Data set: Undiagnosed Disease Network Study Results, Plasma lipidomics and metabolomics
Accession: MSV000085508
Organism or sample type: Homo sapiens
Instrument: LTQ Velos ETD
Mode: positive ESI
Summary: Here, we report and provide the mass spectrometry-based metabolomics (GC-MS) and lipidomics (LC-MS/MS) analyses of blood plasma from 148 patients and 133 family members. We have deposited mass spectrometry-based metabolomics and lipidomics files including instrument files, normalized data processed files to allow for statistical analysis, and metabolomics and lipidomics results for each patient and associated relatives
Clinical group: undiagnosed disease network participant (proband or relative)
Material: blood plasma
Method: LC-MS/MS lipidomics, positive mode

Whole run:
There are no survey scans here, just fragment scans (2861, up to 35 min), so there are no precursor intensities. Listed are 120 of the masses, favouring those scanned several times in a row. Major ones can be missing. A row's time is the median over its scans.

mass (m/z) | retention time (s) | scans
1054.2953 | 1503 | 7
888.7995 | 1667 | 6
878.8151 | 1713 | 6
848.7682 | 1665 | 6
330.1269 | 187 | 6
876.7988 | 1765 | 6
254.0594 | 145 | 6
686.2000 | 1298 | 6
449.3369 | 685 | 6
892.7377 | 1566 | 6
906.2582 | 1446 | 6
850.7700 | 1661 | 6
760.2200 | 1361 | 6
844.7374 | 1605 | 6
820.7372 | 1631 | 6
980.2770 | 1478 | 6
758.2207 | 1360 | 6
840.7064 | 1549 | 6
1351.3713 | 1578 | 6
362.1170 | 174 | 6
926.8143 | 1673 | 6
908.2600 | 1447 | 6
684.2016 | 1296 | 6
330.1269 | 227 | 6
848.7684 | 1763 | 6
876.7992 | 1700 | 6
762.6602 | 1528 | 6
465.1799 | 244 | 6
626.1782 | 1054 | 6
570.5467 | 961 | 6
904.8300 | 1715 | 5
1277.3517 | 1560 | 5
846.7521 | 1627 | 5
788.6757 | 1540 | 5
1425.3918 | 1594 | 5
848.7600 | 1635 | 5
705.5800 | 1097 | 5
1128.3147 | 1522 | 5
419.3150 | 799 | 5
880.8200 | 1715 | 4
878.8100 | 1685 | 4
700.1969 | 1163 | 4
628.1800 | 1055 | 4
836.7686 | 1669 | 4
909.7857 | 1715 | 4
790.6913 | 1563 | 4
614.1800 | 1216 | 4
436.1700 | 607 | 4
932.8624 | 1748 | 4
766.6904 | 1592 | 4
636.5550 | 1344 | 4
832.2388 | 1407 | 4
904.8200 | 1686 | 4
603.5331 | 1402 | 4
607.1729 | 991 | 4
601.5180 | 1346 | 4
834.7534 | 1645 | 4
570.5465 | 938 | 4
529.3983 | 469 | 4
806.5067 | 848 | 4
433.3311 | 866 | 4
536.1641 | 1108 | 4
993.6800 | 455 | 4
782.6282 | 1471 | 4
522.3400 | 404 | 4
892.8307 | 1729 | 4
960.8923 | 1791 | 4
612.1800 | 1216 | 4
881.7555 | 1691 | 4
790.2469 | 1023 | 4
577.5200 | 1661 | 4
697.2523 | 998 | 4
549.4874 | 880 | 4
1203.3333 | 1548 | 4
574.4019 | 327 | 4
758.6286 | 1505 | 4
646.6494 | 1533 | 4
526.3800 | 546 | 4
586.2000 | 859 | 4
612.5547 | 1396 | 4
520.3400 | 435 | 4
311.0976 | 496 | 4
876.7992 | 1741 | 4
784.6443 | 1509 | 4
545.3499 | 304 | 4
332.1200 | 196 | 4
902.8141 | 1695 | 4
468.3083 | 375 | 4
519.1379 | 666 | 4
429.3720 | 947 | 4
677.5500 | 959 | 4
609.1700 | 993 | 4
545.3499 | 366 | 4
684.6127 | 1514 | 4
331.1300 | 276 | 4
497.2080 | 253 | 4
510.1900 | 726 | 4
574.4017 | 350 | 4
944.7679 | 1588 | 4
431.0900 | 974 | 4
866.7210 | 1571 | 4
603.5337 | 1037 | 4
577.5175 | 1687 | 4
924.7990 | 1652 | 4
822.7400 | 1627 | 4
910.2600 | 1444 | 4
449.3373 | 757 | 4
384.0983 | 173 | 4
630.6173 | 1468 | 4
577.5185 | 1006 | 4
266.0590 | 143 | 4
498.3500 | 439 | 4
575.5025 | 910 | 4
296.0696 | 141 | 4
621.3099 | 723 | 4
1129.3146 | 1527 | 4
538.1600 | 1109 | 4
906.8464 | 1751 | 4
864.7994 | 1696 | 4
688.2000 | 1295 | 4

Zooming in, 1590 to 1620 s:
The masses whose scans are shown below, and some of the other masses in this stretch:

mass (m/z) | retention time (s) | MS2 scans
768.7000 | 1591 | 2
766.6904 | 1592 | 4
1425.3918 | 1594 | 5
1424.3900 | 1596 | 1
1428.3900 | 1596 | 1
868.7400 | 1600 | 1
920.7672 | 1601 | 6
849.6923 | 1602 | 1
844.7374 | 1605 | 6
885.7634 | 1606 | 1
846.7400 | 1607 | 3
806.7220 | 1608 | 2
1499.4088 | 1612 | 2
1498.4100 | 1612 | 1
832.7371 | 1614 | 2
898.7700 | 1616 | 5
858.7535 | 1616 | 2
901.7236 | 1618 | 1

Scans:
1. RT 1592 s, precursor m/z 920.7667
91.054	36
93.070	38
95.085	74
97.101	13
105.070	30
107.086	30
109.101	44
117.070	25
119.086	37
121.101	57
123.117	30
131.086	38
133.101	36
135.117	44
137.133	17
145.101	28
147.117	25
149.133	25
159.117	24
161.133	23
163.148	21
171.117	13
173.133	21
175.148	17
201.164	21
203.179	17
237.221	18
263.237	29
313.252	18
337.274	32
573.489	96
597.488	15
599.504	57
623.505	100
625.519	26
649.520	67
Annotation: Lipid: TG 56:8 (C59H98O6, [M+NH4]+). Only the total of carbons and double bonds is known.
Peaks: 649.520 C43H69O4+ | 625.519 C41H69O4+ | 623.505 C41H67O4+ | 599.504 C39H67O4+ | 597.488 C39H65O4+ | 573.489 C37H65O4+ | 337.274 C21H37O3+ | 313.252 C22H33O+ | 263.237 C18H31O+ | 237.221 C16H29O+ | 203.179 C15H23+ | 201.164 C15H21+ | 175.148 C13H19+ | 173.133 C13H17+ | 171.117 C13H15+ | 163.148 C12H19+ | 161.133 C12H17+ | 159.117 C12H15+ | 149.133 C11H17+ | 147.117 C11H15+ | 145.101 C11H13+ | 137.133 C10H17+ | 135.117 C10H15+ | 133.101 C10H13+ | 131.086 C10H11+ | 123.117 C9H15+ | 121.101 C9H13+ | 119.086 C9H11+ | 117.070 C9H9+ | 109.101 C8H13+ | 107.086 C8H11+ | 105.070 C8H9+ | 97.101 C7H13+ | 95.085 C7H11+ | 93.070 C7H9+ | 91.054 C7H7+

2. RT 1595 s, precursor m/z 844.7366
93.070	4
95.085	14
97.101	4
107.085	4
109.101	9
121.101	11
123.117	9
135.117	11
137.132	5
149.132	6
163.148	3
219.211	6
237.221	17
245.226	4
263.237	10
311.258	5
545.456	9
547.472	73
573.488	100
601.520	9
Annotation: triacylglycerol; TG 50:4; C53H94O6; [M+NH4]+. Sum composition; the individual chains are not resolved.
Peaks: 601.520 C39H69O4+ | 573.488 C37H65O4+ | 547.472 C35H63O4+ | 545.456 C35H61O4+ | 311.258 C19H35O3+ | 263.237 C18H31O+ | 237.221 C16H29O+ | 219.211 C16H27+ | 149.132 C11H17+ | 137.132 C10H17+ | 135.117 C10H15+ | 123.117 C9H15+ | 121.101 C9H13+ | 109.101 C8H13+ | 97.101 C7H13+ | 95.085 C7H11+

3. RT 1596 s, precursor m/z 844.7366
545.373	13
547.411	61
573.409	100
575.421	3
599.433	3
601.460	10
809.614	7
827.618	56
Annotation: Composition C53H98NO6+; not identified further. A better scan would help confirm this. Much of the strong signal is not assigned to this ion.

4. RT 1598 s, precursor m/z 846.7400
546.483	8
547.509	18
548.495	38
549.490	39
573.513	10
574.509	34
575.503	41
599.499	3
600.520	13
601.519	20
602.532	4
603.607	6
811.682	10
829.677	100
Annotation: Ion formula probably C53H98NO6+. What was isolated is the M+2 isotope of that ion.

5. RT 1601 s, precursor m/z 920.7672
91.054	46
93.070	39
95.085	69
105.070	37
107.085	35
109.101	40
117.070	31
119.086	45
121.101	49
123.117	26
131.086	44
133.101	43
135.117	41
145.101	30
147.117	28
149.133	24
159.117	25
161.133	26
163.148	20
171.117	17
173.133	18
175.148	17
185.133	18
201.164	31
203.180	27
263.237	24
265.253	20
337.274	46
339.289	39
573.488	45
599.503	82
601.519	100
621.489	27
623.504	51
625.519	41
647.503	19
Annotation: triacylglycerol; TG 56:8; C59H98O6; [M+NH4]+.
Peaks: 647.503 C43H67O4+ | 625.519 C41H69O4+ | 623.504 C41H67O4+ | 621.489 C41H65O4+ | 601.519 C39H69O4+ | 599.503 C39H67O4+ | 573.488 C37H65O4+ | 339.289 C21H39O3+ | 337.274 C21H37O3+ | 265.253 C18H33O+ | 263.237 C18H31O+ | 203.180 C15H23+ | 201.164 C15H21+ | 185.133 C14H17+ | 175.148 C13H19+ | 173.133 C13H17+ | 171.117 C13H15+ | 163.148 C12H19+ | 161.133 C12H17+ | 159.117 C12H15+ | 149.133 C11H17+ | 147.117 C11H15+ | 145.101 C11H13+ | 135.117 C10H15+ | 133.101 C10H13+ | 131.086 C10H11+ | 123.117 C9H15+ | 121.101 C9H13+ | 119.086 C9H11+ | 117.070 C9H9+ | 109.101 C8H13+ | 107.085 C8H11+ | 105.070 C8H9+ | 95.085 C7H11+ | 93.070 C7H9+ | 91.054 C7H7+

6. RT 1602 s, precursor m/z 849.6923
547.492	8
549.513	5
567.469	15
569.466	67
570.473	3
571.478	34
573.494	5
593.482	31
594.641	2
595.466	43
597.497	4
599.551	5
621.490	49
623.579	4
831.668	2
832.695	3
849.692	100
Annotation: Comes out with scan 2, and the two masses fit one molecule, C53H94O6, as [M+NH4]+ there and [M+Na]+ here. Going by this scan only: Ion formula probably C55H93O6+.

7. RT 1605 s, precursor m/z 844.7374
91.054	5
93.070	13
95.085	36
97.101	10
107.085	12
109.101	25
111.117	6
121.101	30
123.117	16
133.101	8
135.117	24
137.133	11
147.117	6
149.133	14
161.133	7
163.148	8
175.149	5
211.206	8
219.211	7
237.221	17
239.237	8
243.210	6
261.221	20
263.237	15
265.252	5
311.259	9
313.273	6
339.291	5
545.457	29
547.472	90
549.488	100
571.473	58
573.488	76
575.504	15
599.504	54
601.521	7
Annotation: Level 3: TG 50:4 | C53H94O6 | [M+NH4]+.
Peaks: 601.521 C39H69O4+ | 599.504 C39H67O4+ | 575.504 C37H67O4+ | 573.488 C37H65O4+ | 571.473 C37H63O4+ | 549.488 C35H65O4+ | 547.472 C35H63O4+ | 545.457 C35H61O4+ | 339.291 C21H39O3+ | 313.273 C19H37O3+ | 311.259 C19H35O3+ | 265.252 C18H33O+ | 263.237 C18H31O+ | 261.221 C18H29O+ | 243.210 C18H27+ | 239.237 C16H31O+ | 237.221 C16H29O+ | 219.211 C16H27+ | 211.206 C14H27O+ | 175.149 C13H19+ | 163.148 C12H19+ | 161.133 C12H17+ | 149.133 C11H17+ | 147.117 C11H15+ | 137.133 C10H17+ | 135.117 C10H15+ | 133.101 C10H13+ | 123.117 C9H15+ | 121.101 C9H13+ | 111.117 C8H15+ | 109.101 C8H13+ | 107.085 C8H11+ | 97.101 C7H13+ | 95.085 C7H11+ | 93.070 C7H9+ | 91.054 C7H7+

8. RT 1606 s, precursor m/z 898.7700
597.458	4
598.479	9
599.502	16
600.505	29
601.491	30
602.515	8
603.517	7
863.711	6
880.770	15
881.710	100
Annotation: Ion formula probably C57H102NO6+. What was isolated is the M+2 isotope of that ion.

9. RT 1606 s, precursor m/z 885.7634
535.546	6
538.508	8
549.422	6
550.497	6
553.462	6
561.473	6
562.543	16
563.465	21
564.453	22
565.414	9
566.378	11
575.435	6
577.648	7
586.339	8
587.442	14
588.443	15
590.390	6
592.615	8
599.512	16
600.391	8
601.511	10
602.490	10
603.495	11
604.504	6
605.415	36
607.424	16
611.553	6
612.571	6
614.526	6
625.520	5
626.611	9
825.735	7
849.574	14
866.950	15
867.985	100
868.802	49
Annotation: Ion formula probably C55H101N2O6+. This ion alone may not settle the call. Much of the strong signal is not assigned to this ion.

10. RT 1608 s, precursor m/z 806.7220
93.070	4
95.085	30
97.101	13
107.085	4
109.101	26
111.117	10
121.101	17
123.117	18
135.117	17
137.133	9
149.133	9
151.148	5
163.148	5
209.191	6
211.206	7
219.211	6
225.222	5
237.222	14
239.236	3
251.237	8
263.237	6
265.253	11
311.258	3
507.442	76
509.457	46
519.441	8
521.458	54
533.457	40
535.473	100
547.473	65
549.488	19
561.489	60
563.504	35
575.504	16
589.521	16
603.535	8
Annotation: triacylglycerol; TG 47:2; C50H92O6; [M+NH4]+.
Peaks: 603.535 C39H71O4+ | 589.521 C38H69O4+ | 575.504 C37H67O4+ | 563.504 C36H67O4+ | 561.489 C36H65O4+ | 549.488 C35H65O4+ | 547.473 C35H63O4+ | 535.473 C34H63O4+ | 533.457 C34H61O4+ | 521.458 C33H61O4+ | 519.441 C33H59O4+ | 509.457 C32H61O4+ | 507.442 C32H59O4+ | 265.253 C18H33O+ | 263.237 C18H31O+ | 251.237 C17H31O+ | 237.222 C16H29O+ | 225.222 C15H29O+ | 219.211 C16H27+ | 211.206 C14H27O+ | 209.191 C14H25O+ | 163.148 C12H19+ | 151.148 C11H19+ | 149.133 C11H17+ | 137.133 C10H17+ | 135.117 C10H15+ | 123.117 C9H15+ | 121.101 C9H13+ | 111.117 C8H15+ | 109.101 C8H13+ | 97.101 C7H13+ | 95.085 C7H11+

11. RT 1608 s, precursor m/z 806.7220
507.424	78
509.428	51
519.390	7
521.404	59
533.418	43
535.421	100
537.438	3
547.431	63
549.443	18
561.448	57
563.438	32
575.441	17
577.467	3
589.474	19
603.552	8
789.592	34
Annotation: Ion formula probably C50H96NO6+. Much of the strong signal is not assigned to this ion.

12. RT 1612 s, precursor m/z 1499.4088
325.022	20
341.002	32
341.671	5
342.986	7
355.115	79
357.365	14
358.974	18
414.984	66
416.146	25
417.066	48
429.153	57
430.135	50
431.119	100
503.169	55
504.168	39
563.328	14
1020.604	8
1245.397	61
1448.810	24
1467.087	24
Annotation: Likely siloxane background ion. A better scan would help confirm this.

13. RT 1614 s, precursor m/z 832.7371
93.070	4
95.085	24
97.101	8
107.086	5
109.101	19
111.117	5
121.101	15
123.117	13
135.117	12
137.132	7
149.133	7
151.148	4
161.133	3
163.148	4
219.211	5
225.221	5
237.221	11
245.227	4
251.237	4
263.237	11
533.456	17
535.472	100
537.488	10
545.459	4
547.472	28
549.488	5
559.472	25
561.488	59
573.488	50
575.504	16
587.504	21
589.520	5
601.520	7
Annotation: triacylglycerol; TG 49:3; C52H94O6; [M+NH4]+. Sum composition; the individual chains are not resolved.
Peaks: 601.520 C39H69O4+ | 589.520 C38H69O4+ | 587.504 C38H67O4+ | 575.504 C37H67O4+ | 573.488 C37H65O4+ | 561.488 C36H65O4+ | 559.472 C36H63O4+ | 549.488 C35H65O4+ | 547.472 C35H63O4+ | 537.488 C34H65O4+ | 535.472 C34H63O4+ | 533.456 C34H61O4+ | 263.237 C18H31O+ | 245.227 C18H29+ | 237.221 C16H29O+ | 225.221 C15H29O+ | 219.211 C16H27+ | 163.148 C12H19+ | 149.133 C11H17+ | 137.132 C10H17+ | 135.117 C10H15+ | 123.117 C9H15+ | 121.101 C9H13+ | 111.117 C8H15+ | 109.101 C8H13+ | 107.086 C8H11+ | 97.101 C7H13+ | 95.085 C7H11+ | 93.070 C7H9+

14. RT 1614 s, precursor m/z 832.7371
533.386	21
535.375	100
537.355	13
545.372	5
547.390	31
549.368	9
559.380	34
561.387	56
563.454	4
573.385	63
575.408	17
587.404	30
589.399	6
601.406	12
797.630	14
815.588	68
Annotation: Composition C52H98NO6+; not identified further. A better scan would help confirm this. Much of the strong signal is not assigned to this ion.

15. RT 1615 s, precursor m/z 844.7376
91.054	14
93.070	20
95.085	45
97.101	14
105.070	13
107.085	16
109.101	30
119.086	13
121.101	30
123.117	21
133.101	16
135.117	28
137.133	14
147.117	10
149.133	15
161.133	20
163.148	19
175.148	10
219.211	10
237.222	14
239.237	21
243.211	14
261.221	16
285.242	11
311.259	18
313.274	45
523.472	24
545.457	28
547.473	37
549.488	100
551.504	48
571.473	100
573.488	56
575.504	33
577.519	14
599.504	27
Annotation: Lipid: TG 50:4 (C53H94O6, [M+NH4]+).
Peaks: 599.504 C39H67O4+ | 577.519 C37H69O4+ | 575.504 C37H67O4+ | 573.488 C37H65O4+ | 571.473 C37H63O4+ | 551.504 C35H67O4+ | 549.488 C35H65O4+ | 547.473 C35H63O4+ | 545.457 C35H61O4+ | 523.472 C33H63O4+ | 313.274 C19H37O3+ | 311.259 C19H35O3+ | 285.242 C17H33O3+ | 261.221 C18H29O+ | 243.211 C18H27+ | 239.237 C16H31O+ | 237.222 C16H29O+ | 219.211 C16H27+ | 175.148 C13H19+ | 163.148 C12H19+ | 161.133 C12H17+ | 149.133 C11H17+ | 147.117 C11H15+ | 137.133 C10H17+ | 135.117 C10H15+ | 133.101 C10H13+ | 123.117 C9H15+ | 121.101 C9H13+ | 119.086 C9H11+ | 109.101 C8H13+ | 107.085 C8H11+ | 105.070 C8H9+ | 97.101 C7H13+ | 95.085 C7H11+ | 93.070 C7H9+ | 91.054 C7H7+

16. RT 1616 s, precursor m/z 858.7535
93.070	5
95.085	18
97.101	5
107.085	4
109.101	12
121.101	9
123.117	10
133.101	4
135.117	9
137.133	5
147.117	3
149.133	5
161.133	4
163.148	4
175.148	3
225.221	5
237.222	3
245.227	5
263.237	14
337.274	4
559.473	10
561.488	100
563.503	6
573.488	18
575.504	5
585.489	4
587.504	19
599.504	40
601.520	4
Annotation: Level 3: TG 51:4 | C54H96O6 | [M+NH4]+. Sum composition; the individual chains are not resolved.
Peaks: 599.504 C39H67O4+ | 587.504 C38H67O4+ | 575.504 C37H67O4+ | 573.488 C37H65O4+ | 563.503 C36H67O4+ | 561.488 C36H65O4+ | 559.473 C36H63O4+ | 337.274 C21H37O3+ | 263.237 C18H31O+ | 245.227 C18H29+ | 225.221 C15H29O+ | 163.148 C12H19+ | 149.133 C11H17+ | 137.133 C10H17+ | 135.117 C10H15+ | 123.117 C9H15+ | 121.101 C9H13+ | 109.101 C8H13+ | 97.101 C7H13+ | 95.085 C7H11+ | 93.070 C7H9+

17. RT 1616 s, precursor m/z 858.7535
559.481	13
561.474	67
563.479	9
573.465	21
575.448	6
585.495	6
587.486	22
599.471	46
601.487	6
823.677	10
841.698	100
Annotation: Composition C54H100NO6+; not identified further. Much of the strong signal is not assigned to this ion.

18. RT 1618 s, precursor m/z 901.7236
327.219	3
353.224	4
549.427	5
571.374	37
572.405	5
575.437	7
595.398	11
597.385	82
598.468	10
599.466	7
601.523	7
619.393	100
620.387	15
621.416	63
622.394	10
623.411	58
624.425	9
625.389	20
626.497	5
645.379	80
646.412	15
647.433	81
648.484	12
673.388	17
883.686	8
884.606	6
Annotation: Ion formula probably C57H98NaO6+.

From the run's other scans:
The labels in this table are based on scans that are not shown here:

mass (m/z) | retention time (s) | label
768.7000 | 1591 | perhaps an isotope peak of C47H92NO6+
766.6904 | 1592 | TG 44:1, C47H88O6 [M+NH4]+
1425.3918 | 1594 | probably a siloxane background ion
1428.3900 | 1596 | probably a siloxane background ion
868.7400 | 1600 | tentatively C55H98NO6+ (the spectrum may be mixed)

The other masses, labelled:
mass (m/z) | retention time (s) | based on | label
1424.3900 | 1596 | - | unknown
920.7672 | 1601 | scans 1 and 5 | TG 56:8, C59H98O6 [M+NH4]+
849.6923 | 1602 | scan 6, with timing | tentatively C55H93O6+, though it may just be [M+Na]+ of the molecule that gives 844.7374 (TG 50:4)
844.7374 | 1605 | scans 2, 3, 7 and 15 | TG 50:4, C53H94O6 [M+NH4]+
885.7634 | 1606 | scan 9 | tentatively C55H101N2O6+ (the spectrum may be mixed)
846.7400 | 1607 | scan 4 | perhaps an isotope peak of C53H98NO6+
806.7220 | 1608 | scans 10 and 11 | TG 47:2, C50H92O6 [M+NH4]+
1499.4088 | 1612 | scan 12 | probably a siloxane background ion
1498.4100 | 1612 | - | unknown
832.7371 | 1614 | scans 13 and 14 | TG 49:3, C52H94O6 [M+NH4]+
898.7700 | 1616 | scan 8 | perhaps an isotope peak of C57H102NO6+
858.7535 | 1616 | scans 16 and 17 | TG 51:4, C54H96O6 [M+NH4]+
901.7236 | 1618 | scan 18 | tentatively C57H98NaO6+